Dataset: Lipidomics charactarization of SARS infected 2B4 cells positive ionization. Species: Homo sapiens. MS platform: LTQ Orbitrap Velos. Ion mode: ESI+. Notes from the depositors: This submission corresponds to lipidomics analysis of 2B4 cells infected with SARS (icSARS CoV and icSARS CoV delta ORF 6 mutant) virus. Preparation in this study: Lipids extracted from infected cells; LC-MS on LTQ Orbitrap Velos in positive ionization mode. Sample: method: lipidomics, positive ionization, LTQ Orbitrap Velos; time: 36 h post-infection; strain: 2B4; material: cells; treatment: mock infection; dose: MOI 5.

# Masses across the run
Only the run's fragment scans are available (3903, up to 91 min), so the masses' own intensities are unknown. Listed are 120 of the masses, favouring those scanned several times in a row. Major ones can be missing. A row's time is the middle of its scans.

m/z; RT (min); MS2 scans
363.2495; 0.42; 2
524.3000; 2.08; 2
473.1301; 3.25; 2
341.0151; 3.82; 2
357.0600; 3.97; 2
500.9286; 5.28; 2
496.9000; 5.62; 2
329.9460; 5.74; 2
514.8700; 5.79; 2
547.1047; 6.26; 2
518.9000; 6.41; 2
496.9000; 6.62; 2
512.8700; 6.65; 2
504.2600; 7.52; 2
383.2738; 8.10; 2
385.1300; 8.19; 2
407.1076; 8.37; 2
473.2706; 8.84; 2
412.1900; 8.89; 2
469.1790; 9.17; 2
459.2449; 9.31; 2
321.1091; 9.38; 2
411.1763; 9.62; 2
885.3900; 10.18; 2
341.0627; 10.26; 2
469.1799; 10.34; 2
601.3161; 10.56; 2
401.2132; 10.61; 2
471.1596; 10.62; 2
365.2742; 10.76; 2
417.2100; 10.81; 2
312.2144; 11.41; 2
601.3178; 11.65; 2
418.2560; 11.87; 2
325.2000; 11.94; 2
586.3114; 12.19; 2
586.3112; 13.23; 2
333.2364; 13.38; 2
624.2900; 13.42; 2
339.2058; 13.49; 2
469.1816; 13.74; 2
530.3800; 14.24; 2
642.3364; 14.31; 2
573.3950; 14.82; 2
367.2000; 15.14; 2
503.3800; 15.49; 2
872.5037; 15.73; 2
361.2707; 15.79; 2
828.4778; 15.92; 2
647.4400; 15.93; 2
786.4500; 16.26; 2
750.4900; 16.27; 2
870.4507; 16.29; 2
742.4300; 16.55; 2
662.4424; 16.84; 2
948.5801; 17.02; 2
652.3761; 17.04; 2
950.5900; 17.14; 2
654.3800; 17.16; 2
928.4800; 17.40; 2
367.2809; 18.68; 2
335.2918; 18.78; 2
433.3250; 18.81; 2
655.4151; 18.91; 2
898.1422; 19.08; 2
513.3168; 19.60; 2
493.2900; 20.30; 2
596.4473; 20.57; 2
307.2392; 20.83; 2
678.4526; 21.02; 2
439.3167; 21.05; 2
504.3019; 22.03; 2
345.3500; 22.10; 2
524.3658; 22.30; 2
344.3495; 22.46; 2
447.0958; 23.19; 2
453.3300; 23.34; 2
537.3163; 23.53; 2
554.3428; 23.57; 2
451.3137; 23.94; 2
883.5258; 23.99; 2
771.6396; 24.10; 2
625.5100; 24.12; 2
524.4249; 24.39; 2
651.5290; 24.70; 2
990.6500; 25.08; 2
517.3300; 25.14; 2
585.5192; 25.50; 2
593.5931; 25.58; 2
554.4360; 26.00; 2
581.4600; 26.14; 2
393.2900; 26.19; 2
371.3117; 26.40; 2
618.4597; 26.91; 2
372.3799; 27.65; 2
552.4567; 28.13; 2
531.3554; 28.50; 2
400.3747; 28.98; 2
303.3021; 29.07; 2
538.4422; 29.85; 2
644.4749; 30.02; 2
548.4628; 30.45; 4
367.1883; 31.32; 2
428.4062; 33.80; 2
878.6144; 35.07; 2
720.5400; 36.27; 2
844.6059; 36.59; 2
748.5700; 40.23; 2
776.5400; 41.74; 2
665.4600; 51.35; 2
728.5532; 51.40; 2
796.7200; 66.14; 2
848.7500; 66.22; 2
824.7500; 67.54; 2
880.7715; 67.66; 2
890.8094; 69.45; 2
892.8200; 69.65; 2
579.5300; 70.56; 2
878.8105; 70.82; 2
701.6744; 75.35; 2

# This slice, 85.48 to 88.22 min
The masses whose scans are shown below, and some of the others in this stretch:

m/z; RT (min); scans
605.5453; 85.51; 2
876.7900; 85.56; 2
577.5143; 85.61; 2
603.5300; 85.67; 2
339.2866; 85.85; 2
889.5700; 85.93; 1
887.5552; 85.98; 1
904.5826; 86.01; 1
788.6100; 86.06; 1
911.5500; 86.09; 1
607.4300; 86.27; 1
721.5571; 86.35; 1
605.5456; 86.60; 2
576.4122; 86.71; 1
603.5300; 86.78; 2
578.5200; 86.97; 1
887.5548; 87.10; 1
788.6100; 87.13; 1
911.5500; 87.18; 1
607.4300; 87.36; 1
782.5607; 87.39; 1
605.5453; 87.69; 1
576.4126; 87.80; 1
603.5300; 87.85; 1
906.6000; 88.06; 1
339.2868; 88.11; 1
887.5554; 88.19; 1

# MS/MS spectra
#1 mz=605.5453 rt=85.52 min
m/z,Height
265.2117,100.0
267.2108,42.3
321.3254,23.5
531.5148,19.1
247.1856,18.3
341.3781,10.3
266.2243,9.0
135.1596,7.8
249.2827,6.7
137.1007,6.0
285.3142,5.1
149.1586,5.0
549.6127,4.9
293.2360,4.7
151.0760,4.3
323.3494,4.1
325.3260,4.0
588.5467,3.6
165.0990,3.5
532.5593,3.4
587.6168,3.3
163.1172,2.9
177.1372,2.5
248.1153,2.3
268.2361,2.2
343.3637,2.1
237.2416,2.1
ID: Ion formula C39H73O4+; adduct and structure open. A better scan would help confirm this.

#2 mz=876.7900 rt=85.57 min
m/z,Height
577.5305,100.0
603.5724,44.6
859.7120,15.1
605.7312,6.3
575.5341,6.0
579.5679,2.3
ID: Ion formula C55H106NO6+; adduct and structure open. A better scan would help confirm this.

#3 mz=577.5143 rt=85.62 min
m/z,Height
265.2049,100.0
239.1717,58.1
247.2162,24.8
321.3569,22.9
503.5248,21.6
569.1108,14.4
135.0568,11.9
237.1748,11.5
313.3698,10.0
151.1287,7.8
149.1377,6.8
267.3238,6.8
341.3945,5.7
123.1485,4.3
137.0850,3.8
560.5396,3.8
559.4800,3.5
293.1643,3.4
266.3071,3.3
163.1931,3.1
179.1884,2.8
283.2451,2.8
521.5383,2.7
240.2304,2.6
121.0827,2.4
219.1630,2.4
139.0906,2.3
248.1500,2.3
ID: Ion formula C37H69O4+; adduct and structure open. A better scan would help confirm this.

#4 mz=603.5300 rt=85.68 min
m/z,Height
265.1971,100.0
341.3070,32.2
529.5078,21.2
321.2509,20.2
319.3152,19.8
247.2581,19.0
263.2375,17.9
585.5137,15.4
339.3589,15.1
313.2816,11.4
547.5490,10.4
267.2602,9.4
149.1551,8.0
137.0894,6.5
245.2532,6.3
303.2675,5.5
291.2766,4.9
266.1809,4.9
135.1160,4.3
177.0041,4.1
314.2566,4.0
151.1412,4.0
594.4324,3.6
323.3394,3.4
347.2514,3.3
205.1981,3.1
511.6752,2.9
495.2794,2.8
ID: Best ion formula, uncertain: C39H71O4+.

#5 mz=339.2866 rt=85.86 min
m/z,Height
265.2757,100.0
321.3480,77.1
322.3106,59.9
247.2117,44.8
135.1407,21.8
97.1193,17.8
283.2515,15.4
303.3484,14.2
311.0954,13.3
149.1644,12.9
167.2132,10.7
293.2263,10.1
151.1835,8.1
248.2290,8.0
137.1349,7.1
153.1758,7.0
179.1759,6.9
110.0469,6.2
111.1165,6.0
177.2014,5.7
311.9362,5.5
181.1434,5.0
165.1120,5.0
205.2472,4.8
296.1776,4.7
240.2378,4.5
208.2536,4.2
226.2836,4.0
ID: Ion formula C21H39O3+; adduct and structure open. A better scan would help confirm this. Some main peaks are unassigned, so the spectrum may be mixed.

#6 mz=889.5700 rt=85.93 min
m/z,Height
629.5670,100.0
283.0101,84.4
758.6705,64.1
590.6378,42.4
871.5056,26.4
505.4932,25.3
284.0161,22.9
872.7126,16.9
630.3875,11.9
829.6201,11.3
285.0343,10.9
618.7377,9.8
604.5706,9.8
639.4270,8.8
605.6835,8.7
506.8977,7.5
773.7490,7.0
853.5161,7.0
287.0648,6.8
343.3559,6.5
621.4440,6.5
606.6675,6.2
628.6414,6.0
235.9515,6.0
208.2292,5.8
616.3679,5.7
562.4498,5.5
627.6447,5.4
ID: A weak lead: PI 36:0, C45H87O13P, [M+Na]+.
Assigned peaks: 629.5670 C38H77O6+

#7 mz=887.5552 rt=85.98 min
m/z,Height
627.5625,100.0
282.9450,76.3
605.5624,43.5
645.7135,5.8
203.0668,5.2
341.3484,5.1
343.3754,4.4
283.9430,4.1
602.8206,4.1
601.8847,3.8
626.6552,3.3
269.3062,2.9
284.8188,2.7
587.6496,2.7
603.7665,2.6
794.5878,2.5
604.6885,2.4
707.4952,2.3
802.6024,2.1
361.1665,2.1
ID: Best ion formula, uncertain: C47H84O13P+. A better scan would help confirm this.

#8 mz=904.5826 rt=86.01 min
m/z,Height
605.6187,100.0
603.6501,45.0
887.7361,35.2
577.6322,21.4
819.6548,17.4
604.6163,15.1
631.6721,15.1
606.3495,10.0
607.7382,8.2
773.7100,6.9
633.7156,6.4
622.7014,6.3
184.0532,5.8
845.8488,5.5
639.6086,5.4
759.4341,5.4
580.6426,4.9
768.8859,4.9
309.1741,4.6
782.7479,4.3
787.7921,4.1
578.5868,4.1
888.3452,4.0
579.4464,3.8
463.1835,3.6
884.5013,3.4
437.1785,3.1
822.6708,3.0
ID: A weak lead: PI 38:4, C47H83O13P, [M+NH4]+.

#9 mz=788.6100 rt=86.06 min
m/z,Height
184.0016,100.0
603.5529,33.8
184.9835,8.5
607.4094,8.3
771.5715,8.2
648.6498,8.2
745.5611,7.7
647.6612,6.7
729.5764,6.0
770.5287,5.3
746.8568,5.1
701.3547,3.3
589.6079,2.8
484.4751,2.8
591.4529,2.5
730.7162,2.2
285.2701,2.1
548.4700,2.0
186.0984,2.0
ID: Best ion formula, uncertain: C44H87NO8P+. A better scan would help confirm this.

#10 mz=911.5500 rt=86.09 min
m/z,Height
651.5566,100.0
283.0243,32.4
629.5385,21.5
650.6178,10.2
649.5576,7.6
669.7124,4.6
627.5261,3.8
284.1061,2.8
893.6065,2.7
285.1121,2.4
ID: A weak lead: PI 38:3, C47H85O13P, [M+Na]+. A better scan would help confirm this.
Assigned peaks: 649.5576 C37H77O8+

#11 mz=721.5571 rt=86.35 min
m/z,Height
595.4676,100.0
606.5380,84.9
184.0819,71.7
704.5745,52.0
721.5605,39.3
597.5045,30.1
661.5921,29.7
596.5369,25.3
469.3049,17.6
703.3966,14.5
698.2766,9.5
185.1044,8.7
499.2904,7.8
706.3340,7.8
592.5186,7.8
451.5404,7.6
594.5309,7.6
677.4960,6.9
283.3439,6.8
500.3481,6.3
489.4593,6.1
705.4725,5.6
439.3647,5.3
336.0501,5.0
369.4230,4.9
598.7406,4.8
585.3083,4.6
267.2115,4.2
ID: Best ion formula, uncertain: C42H78N2O5P+. A better scan would help confirm this.

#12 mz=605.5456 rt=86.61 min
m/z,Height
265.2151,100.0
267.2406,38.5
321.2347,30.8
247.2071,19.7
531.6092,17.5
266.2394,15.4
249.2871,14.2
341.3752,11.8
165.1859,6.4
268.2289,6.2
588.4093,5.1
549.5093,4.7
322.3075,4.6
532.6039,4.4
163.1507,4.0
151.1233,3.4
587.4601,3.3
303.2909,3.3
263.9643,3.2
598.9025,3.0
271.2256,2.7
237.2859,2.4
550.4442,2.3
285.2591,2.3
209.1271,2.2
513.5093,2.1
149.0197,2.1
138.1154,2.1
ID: Best ion formula, uncertain: C39H73O4+.

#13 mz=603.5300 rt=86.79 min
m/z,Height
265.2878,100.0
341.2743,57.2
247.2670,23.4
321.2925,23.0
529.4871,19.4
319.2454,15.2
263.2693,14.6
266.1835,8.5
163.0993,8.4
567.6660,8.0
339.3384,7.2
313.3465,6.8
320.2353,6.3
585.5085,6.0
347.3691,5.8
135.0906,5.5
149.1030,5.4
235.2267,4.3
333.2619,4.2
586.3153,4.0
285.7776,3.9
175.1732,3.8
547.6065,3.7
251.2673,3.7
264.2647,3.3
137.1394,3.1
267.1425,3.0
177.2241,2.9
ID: Best ion formula, uncertain: C39H71O4+.

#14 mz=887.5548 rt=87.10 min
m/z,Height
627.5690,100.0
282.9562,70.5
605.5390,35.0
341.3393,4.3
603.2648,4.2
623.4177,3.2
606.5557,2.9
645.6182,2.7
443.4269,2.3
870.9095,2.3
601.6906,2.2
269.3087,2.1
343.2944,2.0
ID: Best ion formula, uncertain: C47H84O13P+. A better scan would help confirm this.

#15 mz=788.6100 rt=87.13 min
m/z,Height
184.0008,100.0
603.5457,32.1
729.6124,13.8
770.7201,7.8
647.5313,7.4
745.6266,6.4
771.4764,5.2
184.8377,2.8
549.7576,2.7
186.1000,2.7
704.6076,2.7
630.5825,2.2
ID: Best ion formula, uncertain: C44H87NO8P+.

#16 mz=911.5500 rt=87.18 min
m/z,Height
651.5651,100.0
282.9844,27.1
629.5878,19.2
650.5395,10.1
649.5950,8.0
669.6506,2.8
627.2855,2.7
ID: A weak lead: PI 38:3, C47H85O13P, [M+Na]+. A better scan would help confirm this.

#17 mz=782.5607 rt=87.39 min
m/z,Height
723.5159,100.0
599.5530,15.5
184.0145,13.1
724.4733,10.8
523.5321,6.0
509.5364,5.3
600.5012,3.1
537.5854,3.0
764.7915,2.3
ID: Ion formula C42H82NNaO8P+; adduct and structure open. A better scan would help confirm this.

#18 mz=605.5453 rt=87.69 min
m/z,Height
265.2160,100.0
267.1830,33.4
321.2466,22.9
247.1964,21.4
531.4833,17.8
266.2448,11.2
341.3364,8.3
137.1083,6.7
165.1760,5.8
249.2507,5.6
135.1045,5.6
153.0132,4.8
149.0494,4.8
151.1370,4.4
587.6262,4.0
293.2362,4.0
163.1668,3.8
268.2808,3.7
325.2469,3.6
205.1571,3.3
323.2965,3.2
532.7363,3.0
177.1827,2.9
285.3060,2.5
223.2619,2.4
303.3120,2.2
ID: Ion formula C39H73O4+; adduct and structure open. A better scan would help confirm this.

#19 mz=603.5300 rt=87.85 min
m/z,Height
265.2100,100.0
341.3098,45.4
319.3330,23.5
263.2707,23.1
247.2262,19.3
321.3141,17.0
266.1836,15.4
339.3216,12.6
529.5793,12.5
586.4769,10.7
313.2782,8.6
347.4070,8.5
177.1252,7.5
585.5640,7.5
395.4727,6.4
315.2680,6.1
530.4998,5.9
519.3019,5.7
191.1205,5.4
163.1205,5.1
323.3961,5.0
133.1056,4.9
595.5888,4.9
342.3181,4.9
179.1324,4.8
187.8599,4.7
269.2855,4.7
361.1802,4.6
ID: Best ion formula, uncertain: C39H71O4+.

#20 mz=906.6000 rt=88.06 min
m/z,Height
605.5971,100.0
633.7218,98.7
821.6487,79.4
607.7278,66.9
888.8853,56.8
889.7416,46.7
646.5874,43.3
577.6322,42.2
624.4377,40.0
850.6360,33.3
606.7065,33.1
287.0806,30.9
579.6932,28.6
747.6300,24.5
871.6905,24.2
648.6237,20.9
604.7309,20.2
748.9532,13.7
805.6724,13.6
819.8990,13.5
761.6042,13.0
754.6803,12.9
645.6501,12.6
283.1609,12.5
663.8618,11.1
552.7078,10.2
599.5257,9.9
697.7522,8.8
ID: Best ion formula, uncertain: C47H89NO13P+. Another ion of the same compound would help confirm this. Some main peaks are unassigned, so the spectrum may be mixed.

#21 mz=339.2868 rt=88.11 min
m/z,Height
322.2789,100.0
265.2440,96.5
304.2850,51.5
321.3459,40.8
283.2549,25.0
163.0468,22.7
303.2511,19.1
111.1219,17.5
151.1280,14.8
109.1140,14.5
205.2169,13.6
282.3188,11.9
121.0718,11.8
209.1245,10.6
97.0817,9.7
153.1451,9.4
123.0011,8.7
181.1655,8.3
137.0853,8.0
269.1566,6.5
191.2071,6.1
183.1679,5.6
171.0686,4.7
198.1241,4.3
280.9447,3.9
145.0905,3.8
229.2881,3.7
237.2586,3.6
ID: Ion formula C21H39O3+; adduct and structure open. A better scan would help confirm this. Some main peaks are unassigned, so the spectrum may be mixed.

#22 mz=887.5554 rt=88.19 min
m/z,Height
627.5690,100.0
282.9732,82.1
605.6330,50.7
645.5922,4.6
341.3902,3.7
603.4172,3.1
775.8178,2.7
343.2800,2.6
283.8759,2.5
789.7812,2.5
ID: Best ion formula, uncertain: C47H84O13P+. A better scan would help confirm this.

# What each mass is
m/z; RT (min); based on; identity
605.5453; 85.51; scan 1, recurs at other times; probably C39H73O4+ (perhaps background, or a peak's tail)
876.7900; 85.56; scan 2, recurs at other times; probably C55H106NO6+ (perhaps background, or a peak's tail)
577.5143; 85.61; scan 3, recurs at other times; probably C37H69O4+ (perhaps background, or a peak's tail)
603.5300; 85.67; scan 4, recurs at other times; tentatively C39H71O4+ (perhaps background, or a peak's tail)
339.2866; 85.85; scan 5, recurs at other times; probably C21H39O3+ (the spectrum may be mixed) (perhaps background, or a peak's tail)
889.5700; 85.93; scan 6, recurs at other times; tentatively PI 36:0, C45H87O13P [M+Na]+ (perhaps background, or a peak's tail)
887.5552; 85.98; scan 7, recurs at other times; tentatively C47H84O13P+ (perhaps background, or a peak's tail)
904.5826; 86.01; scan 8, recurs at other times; tentatively PI 38:4, C47H83O13P [M+NH4]+ (perhaps background, or a peak's tail)
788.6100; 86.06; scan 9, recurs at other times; tentatively C44H87NO8P+ (perhaps background, or a peak's tail)
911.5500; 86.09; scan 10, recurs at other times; tentatively PI 38:3, C47H85O13P [M+Na]+ (perhaps background, or a peak's tail)
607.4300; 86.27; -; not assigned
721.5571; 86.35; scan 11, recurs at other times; tentatively C42H78N2O5P+ (perhaps background, or a peak's tail)
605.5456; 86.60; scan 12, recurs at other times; tentatively C39H73O4+ (perhaps background, or a peak's tail)
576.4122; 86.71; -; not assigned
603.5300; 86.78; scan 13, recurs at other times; tentatively C39H71O4+ (perhaps background, or a peak's tail)
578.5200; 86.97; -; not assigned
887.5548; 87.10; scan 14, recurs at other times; tentatively C47H84O13P+ (perhaps background, or a peak's tail)
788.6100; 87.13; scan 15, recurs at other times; tentatively C44H87NO8P+ (perhaps background, or a peak's tail)
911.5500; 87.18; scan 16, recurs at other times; tentatively PI 38:3, C47H85O13P [M+Na]+ (perhaps background, or a peak's tail)
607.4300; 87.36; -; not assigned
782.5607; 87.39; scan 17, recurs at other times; probably C42H82NNaO8P+ (perhaps background, or a peak's tail)
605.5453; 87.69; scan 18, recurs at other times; probably C39H73O4+ (perhaps background, or a peak's tail)
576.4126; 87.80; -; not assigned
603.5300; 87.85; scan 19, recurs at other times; tentatively C39H71O4+ (perhaps background, or a peak's tail)
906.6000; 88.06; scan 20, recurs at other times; tentatively C47H89NO13P+ (the spectrum may be mixed) (perhaps background, or a peak's tail)
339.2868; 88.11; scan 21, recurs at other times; probably C21H39O3+ (the spectrum may be mixed) (perhaps background, or a peak's tail)
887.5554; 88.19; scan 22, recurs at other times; tentatively C47H84O13P+ (perhaps background, or a peak's tail)